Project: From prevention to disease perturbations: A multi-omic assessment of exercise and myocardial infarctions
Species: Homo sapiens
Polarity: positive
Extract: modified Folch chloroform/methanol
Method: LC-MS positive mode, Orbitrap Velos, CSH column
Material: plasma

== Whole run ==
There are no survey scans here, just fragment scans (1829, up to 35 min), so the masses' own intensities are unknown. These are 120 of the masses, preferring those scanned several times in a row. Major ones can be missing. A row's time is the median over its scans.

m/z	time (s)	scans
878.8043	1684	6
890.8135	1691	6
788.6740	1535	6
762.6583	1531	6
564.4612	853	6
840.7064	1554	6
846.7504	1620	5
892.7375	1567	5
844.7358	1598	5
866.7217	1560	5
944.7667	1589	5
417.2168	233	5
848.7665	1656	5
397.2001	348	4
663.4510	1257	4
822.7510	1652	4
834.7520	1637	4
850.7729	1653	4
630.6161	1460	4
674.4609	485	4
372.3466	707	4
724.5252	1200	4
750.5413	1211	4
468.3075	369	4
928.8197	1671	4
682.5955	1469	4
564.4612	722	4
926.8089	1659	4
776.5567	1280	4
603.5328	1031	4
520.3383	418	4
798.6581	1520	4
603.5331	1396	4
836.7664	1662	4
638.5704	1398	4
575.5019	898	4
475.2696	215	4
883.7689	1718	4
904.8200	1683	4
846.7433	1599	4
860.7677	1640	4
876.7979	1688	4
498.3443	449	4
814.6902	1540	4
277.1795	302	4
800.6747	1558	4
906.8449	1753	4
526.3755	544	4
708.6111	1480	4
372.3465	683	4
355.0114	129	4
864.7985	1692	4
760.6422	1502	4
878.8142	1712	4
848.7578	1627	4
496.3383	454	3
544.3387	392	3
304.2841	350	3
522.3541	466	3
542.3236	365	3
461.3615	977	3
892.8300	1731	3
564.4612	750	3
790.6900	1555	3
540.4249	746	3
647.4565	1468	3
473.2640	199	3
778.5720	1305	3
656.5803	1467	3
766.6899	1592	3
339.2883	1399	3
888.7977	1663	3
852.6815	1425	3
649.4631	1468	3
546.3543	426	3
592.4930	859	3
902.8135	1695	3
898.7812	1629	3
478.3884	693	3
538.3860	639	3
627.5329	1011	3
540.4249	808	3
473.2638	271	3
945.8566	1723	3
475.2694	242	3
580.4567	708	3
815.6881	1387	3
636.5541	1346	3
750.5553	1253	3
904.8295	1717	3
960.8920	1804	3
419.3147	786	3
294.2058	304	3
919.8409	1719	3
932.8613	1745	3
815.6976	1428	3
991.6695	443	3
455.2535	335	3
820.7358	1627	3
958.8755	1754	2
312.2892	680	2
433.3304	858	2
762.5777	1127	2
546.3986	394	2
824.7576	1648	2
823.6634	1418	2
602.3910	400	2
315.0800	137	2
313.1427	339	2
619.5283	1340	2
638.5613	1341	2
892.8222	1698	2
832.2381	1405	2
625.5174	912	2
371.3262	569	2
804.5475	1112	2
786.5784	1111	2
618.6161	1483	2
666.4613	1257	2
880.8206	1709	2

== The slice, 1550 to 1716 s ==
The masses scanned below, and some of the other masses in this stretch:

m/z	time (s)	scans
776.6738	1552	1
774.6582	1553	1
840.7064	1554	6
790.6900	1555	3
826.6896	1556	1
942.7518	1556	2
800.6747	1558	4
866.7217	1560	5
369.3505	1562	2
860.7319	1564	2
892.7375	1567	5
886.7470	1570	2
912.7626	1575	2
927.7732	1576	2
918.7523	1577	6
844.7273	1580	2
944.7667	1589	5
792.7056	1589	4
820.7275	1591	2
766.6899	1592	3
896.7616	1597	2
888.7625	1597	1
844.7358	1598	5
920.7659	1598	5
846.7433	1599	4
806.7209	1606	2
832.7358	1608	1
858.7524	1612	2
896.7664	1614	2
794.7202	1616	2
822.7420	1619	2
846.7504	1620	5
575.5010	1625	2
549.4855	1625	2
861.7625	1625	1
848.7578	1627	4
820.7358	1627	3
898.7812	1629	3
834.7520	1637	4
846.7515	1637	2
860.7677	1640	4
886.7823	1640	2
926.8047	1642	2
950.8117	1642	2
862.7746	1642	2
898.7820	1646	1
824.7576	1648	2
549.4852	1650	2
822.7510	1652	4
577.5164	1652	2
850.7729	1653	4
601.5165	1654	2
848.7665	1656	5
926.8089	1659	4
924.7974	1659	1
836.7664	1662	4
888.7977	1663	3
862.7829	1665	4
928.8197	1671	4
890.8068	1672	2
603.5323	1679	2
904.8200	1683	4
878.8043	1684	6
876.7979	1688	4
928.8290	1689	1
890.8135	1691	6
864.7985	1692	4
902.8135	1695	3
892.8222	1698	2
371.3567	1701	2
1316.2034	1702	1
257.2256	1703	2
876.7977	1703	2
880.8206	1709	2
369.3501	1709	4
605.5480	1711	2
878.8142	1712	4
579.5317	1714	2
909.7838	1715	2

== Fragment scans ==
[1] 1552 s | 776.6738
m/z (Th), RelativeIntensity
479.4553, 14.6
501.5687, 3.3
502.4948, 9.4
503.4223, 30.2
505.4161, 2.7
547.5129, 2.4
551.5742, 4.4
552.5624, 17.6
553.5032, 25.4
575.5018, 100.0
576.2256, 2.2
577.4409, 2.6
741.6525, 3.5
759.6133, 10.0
The ion is C48H90NO6+.
Fragment ions:
  551.5742 C37H75O2+
  552.5624 C40H72+•
  575.5018 C37H67O4+

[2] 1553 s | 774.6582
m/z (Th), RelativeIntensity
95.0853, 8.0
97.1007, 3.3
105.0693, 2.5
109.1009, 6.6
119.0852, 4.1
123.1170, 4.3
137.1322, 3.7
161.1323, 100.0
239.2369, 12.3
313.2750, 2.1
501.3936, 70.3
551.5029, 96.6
Likely formula C48H84O6 ([M+NH4]+, ion C48H88NO6+). Class: Glycerolipids.
Fragment ions:
  95.0853 C7H11+
  109.1009 C8H13+
  119.0852 C9H11+
  123.1170 C9H15+
  161.1323 C12H17+
  239.2369 C16H31O+
  501.3936 C32H53O4+
  551.5029 C35H67O4+

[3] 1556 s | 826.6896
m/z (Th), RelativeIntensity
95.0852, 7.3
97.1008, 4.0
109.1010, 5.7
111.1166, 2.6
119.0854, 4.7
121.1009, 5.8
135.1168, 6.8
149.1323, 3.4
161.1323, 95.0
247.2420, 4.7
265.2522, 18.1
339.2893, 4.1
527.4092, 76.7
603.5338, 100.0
Ion formula probably C52H92NO6+.
Fragment ions:
  95.0852 C7H11+
  97.1008 C7H13+
  109.1010 C8H13+
  119.0854 C9H11+
  121.1009 C9H13+
  135.1168 C10H15+
  161.1323 C12H17+
  247.2420 C18H31+
  265.2522 C18H33O+
  339.2893 C21H39O3+
  527.4092 C34H55O4+
  603.5338 C39H71O4+

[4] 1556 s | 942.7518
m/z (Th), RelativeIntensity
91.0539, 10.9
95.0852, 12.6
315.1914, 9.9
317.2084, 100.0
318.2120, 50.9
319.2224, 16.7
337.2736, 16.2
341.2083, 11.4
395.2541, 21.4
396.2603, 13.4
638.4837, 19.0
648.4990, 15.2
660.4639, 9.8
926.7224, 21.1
Ion formula probably C61H100NO6+.

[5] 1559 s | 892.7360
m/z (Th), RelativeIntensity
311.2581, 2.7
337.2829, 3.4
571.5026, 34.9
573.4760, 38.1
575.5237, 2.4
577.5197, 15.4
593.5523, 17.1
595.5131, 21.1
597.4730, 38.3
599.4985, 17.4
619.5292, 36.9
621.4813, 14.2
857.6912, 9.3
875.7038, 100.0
Ion formula probably C57H98NO6+.

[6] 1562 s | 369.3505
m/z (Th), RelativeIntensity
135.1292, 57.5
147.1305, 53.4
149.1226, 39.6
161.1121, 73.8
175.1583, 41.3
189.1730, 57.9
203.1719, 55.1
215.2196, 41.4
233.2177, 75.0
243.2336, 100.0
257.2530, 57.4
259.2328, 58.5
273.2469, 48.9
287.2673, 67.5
The ion is C27H45+. This scan alone may not settle the call. Much of the strong signal is not assigned to this ion.

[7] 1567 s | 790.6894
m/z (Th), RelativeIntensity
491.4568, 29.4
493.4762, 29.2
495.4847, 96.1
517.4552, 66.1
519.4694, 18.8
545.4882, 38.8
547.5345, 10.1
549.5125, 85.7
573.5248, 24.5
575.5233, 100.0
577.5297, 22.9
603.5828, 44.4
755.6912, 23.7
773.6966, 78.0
Ion formula probably C49H92NO6+.

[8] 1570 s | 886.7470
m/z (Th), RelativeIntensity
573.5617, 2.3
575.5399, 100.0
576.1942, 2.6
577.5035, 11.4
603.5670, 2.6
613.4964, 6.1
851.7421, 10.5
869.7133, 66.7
Likely formula C55H96O7 ([M+NH4]+, ion C55H100NO7+). This scan alone may not settle the call.
Fragment ions:
  575.5399 C38H71O3+
  577.5035 C33H69O7+

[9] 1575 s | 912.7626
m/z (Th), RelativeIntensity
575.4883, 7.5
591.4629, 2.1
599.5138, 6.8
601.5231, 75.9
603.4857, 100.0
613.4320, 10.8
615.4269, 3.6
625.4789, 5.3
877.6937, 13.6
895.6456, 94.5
Ion formula probably C57H102NO7+. This scan alone may not settle the call.

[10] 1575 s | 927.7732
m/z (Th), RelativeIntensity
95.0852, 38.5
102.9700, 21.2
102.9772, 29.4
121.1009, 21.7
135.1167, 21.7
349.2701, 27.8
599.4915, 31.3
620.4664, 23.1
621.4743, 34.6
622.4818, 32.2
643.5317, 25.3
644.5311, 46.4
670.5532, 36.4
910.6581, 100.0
Ion formula probably C57H103N2O7+. This ion alone may not settle the call.
Fragment ions:
  95.0852 C7H11+
  121.1009 C9H13+
  135.1167 C10H15+
  349.2701 C17H37N2O5+
  599.4915 C38H65NO4+•
  620.4664 C37H64O7+•
  621.4743 C37H65O7+
  622.4818 C37H66O7+•
  643.5317 C41H71O5+
  670.5532 C43H74O5+•

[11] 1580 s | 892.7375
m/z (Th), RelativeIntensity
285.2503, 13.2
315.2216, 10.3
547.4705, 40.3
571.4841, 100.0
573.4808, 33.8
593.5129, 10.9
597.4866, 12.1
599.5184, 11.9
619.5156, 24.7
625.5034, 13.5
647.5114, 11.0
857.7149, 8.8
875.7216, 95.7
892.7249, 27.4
The ion is C57H98NO6+.
Fragment ions:
  547.4705 C35H63O4+
  571.4841 C41H63O+
  593.5129 C37H69O5+
  597.4866 C39H65O4+
  599.5184 C43H67O+
  619.5156 C38H69NO5+•
  625.5034 C40H67NO4+•
  647.5114 C39H69NO6+•

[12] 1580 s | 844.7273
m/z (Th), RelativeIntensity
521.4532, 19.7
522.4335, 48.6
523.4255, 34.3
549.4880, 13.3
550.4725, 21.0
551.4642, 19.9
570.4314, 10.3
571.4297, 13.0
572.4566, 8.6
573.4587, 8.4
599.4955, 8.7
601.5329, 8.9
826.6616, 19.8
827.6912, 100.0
Ion formula probably C53H96NO6+. What was isolated is the M+2 isotope of that ion.

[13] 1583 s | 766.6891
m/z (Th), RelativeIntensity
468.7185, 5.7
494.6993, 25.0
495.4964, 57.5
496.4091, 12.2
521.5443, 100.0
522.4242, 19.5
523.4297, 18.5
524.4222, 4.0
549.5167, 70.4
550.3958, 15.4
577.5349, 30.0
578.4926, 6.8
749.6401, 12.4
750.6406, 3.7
Ion formula probably C47H92NO6+. This scan alone may not settle the call.

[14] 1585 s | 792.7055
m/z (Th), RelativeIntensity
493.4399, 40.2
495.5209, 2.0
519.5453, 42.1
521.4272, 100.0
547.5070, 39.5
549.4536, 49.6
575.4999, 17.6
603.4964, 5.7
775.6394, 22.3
Ion formula probably C49H94NO6+. Much of the strong signal is not assigned to this ion.

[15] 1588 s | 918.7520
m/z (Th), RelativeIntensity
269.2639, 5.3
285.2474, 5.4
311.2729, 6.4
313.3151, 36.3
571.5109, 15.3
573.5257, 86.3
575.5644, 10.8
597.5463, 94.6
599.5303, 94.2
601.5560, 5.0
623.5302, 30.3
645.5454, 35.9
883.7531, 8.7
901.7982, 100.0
Ion formula probably C59H100NO6+.

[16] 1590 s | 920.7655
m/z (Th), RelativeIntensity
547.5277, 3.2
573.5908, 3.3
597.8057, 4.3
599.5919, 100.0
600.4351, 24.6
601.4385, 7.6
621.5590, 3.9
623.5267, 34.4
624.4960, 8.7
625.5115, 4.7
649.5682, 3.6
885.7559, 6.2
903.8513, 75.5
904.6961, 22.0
Ion formula probably C59H102NO6+.

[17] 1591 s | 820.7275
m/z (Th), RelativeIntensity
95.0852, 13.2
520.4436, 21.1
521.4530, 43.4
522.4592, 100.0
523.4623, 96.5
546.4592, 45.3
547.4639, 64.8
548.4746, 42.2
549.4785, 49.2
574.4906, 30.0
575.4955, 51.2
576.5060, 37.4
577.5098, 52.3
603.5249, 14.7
Ion formula probably C51H96NO6+. What was isolated is the M+2 isotope of that ion.

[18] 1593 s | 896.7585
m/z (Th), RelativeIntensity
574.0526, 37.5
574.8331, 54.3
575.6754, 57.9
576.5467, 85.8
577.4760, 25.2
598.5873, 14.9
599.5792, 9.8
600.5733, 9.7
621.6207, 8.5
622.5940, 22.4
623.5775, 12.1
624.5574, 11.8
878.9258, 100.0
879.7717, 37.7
Ion formula probably C57H100NO6+. What was isolated is the M+2 isotope of that ion.

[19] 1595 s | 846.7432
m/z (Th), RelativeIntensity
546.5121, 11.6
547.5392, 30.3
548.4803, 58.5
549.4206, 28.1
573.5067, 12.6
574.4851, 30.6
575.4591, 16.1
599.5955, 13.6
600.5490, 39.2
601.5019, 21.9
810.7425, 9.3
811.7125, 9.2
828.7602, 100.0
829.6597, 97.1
Ion formula probably C53H98NO6+. What was isolated is the M+2 isotope of that ion.

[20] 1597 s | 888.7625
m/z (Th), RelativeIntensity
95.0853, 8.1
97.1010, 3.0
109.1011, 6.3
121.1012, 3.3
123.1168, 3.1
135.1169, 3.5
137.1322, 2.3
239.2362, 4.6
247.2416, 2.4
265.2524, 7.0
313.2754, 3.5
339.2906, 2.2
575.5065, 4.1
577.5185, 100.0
Ion formula probably C55H102NO7+.
Fragment ions:
  95.0853 C7H11+
  109.1011 C8H13+
  239.2362 C16H31O+
  265.2524 C18H33O+
  577.5185 C37H69O4+

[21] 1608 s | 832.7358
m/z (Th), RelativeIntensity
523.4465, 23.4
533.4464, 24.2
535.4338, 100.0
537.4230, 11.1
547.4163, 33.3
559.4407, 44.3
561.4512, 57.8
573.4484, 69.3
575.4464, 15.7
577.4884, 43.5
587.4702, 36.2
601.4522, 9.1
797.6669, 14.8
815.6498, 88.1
The ion is C52H98NO6+. This scan alone may not settle the call. Much of the strong signal is not assigned to this ion.

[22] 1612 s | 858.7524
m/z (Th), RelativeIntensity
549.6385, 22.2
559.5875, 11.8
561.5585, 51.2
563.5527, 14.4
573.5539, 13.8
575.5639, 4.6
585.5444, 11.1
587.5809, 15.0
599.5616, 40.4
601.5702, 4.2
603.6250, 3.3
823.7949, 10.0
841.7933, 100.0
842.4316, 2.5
Ion formula probably C54H100NO6+.

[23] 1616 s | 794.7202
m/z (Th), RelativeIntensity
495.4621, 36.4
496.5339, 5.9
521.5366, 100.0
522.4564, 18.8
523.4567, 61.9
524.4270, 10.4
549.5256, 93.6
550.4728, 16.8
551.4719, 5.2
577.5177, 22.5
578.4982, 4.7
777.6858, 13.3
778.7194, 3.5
Ion formula probably C49H96NO6+.
Fragment ions:
  549.5256 C36H69O3+
  577.5177 C37H69O4+

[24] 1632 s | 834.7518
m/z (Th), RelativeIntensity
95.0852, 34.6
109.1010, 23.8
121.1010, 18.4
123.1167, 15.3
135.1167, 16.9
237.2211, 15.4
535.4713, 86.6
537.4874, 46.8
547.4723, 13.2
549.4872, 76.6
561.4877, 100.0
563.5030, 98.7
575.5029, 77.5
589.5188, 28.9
Lipid: TG 49:2 (C52H96O6, [M+NH4]+).
Fragment ions:
  95.0852 C7H11+
  109.1010 C8H13+
  121.1010 C9H13+
  123.1167 C9H15+
  135.1167 C10H15+
  237.2211 C16H29O+
  535.4713 C34H63O4+
  537.4874 C34H65O4+
  547.4723 C35H63O4+
  549.4872 C35H65O4+
  561.4877 C36H65O4+
  563.5030 C36H67O4+
  575.5029 C37H67O4+
  589.5188 C38H69O4+

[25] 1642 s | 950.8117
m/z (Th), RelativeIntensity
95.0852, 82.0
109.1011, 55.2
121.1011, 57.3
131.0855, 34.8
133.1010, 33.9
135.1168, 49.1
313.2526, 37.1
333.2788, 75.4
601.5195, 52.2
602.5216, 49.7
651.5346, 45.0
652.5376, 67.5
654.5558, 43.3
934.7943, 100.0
Lipid: TG 58:7 (C61H104O6, [M+NH4]+). Sum composition; the individual chains are not resolved.
Fragment ions:
  95.0852 C7H11+
  109.1011 C8H13+
  121.1011 C9H13+
  131.0855 C10H11+
  133.1010 C10H13+
  135.1168 C10H15+
  313.2526 C22H33O+
  333.2788 C22H37O2+
  601.5195 C39H69O4+
  651.5346 C43H71O4+
  654.5558 C43H74O4+•
  934.7943 C61H106O6+•

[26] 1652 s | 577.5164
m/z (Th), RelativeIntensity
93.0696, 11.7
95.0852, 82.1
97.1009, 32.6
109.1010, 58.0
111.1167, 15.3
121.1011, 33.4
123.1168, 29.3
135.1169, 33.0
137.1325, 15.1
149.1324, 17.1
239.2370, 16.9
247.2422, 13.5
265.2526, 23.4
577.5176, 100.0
The ion is C37H69O4+.
Fragment ions:
  93.0696 C7H9+
  95.0852 C7H11+
  97.1009 C7H13+
  109.1010 C8H13+
  111.1167 C8H15+
  121.1011 C9H13+
  123.1168 C9H15+
  135.1169 C10H15+
  137.1325 C10H17+
  149.1324 C11H17+
  239.2370 C16H31O+
  247.2422 C18H31+
  265.2526 C18H33O+
  577.5176 C37H69O4+ precursor

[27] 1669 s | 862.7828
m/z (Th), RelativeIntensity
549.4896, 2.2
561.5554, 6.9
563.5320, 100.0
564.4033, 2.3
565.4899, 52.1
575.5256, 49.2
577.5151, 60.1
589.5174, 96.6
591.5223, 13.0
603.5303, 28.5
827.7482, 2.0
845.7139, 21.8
[M+NH4]+ of TG 51:2, C54H100O6 (rule-based lipid annotation). Only the total of carbons and double bonds is known.
Fragment ions:
  575.5256 C34H71O6+
  589.5174 C38H69O4+

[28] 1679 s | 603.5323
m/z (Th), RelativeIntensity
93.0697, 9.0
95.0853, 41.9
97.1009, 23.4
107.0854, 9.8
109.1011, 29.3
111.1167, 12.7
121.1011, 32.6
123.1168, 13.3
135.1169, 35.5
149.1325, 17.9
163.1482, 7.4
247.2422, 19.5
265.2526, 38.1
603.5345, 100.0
The ion is C39H71O4+.
Fragment ions:
  93.0697 C7H9+
  95.0853 C7H11+
  97.1009 C7H13+
  107.0854 C8H11+
  109.1011 C8H13+
  111.1167 C8H15+
  121.1011 C9H13+
  123.1168 C9H15+
  135.1169 C10H15+
  149.1325 C11H17+
  163.1482 C12H19+
  247.2422 C18H31+
  265.2526 C18H33O+
  603.5345 C39H71O4+ precursor

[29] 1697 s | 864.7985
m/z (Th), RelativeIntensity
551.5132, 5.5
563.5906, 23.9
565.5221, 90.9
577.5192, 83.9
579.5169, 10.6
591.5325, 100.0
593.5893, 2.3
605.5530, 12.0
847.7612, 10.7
Level 3: TG 51:1 | C54H102O6 | [M+NH4]+.
Fragment ions:
  577.5192 C37H69O4+
  591.5325 C38H71O4+

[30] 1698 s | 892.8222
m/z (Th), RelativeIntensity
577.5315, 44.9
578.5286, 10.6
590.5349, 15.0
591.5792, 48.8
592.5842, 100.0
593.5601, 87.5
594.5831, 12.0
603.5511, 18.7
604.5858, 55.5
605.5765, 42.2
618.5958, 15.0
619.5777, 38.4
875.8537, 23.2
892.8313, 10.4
Ion formula probably C56H108NO6+. What was isolated is the M+2 isotope of that ion.

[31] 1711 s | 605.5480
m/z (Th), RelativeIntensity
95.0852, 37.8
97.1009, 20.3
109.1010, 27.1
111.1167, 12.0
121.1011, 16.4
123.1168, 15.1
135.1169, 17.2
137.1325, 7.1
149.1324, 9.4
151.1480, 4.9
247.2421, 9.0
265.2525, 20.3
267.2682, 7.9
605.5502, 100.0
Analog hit: DG 34:1 | [M+H-H2O]+ | delta +28.0313 | +C2H4. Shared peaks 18, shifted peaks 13. Ion formula C39H73O4+. Treat the relationship as a lead only.
Fragment ions:
  95.0852 C7H11+
  97.1009 C7H13+
  109.1010 C8H13+
  111.1167 C8H15+
  121.1011 C9H13+
  123.1168 C9H15+
  135.1169 C10H15+
  137.1325 C10H17+
  149.1324 C11H17+
  151.1480 C11H19+
  247.2421 C18H31+
  265.2525 C18H33O+
  267.2682 C18H35O+
  605.5502 C39H73O4+ precursor

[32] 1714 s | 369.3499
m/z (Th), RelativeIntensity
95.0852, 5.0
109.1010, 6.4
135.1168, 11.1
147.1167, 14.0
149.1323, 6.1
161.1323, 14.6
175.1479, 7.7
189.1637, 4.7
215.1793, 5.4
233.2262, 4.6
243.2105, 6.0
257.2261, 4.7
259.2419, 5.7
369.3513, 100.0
The ion is C27H45+.
Fragment ions:
  95.0852 C7H11+
  109.1010 C8H13+
  135.1168 C10H15+
  147.1167 C11H15+
  149.1323 C11H17+
  161.1323 C12H17+
  175.1479 C13H19+
  189.1637 C14H21+
  215.1793 C16H23+
  233.2262 C17H29+
  243.2105 C18H27+
  257.2261 C19H29+
  259.2419 C19H31+
  369.3513 C27H45+ precursor

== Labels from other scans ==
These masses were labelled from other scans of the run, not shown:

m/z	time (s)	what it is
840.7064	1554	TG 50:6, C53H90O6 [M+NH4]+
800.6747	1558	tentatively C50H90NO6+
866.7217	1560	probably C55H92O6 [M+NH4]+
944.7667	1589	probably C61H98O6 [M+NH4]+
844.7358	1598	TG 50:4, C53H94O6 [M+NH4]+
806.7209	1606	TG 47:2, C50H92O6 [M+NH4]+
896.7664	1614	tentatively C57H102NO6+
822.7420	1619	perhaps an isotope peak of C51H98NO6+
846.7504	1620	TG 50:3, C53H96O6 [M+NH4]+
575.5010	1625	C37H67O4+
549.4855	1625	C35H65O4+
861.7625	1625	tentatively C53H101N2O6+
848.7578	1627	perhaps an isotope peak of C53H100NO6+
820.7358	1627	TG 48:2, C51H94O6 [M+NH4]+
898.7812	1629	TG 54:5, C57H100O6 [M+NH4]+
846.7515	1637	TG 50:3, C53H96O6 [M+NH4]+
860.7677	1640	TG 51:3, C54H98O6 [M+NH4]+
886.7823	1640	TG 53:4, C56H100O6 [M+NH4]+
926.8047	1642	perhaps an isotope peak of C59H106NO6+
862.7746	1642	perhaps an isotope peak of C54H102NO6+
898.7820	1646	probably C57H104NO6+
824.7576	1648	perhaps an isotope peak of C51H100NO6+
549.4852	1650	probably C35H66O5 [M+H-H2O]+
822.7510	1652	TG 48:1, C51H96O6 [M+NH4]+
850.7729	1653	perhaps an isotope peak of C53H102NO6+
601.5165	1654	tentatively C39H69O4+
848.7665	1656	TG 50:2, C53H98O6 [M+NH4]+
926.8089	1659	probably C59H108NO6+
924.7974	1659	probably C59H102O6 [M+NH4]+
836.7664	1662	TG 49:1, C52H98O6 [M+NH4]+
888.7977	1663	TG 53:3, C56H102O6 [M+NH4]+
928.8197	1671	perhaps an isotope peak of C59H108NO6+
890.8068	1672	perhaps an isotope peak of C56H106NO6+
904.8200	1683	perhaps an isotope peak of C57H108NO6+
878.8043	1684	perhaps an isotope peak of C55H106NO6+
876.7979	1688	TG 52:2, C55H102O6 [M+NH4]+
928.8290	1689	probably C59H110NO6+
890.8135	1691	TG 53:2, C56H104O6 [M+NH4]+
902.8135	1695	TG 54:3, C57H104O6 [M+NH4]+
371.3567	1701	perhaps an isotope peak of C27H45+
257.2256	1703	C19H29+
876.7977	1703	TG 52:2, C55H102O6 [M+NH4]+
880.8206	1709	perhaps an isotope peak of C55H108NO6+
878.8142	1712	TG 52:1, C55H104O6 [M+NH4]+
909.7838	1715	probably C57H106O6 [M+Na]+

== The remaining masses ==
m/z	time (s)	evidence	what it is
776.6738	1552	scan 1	C48H90NO6+
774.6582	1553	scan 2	probably C48H84O6 [M+NH4]+
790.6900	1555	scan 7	tentatively C49H92NO6+
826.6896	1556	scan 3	tentatively C52H92NO6+
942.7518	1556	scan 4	tentatively C61H100NO6+
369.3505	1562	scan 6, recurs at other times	probably C27H45+ (the spectrum may be mixed) (perhaps background, or a peak's tail)
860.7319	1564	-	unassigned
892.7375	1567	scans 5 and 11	tentatively C57H98NO6+
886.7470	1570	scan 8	probably C55H96O7 [M+NH4]+
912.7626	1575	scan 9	tentatively C57H102NO7+
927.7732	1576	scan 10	tentatively C57H103N2O7+
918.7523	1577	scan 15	tentatively C59H100NO6+
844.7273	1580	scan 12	perhaps an isotope peak of C53H96NO6+
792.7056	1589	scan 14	tentatively C49H94NO6+ (the spectrum may be mixed)
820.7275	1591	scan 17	perhaps an isotope peak of C51H96NO6+
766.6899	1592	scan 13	tentatively C47H92NO6+
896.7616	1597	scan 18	perhaps an isotope peak of C57H100NO6+
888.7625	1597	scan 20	tentatively C55H102NO7+
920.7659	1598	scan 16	tentatively C59H102NO6+
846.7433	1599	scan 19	perhaps an isotope peak of C53H98NO6+
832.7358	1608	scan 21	probably C52H98NO6+ (the spectrum may be mixed)
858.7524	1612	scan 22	tentatively C54H100NO6+
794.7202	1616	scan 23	tentatively C49H96NO6+
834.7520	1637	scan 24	TG 49:2, C52H96O6 [M+NH4]+
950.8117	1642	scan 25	TG 58:7, C61H104O6 [M+NH4]+
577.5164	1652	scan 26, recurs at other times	C37H69O4+ (perhaps background, or a peak's tail)
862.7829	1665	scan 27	TG 51:2, C54H100O6 [M+NH4]+
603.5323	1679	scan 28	C39H71O4+
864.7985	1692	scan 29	TG 51:1, C54H102O6 [M+NH4]+
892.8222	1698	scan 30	perhaps an isotope peak of C56H108NO6+
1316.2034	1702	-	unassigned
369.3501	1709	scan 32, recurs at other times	C27H45+ (perhaps background, or a peak's tail)
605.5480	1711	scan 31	C39H73O4+
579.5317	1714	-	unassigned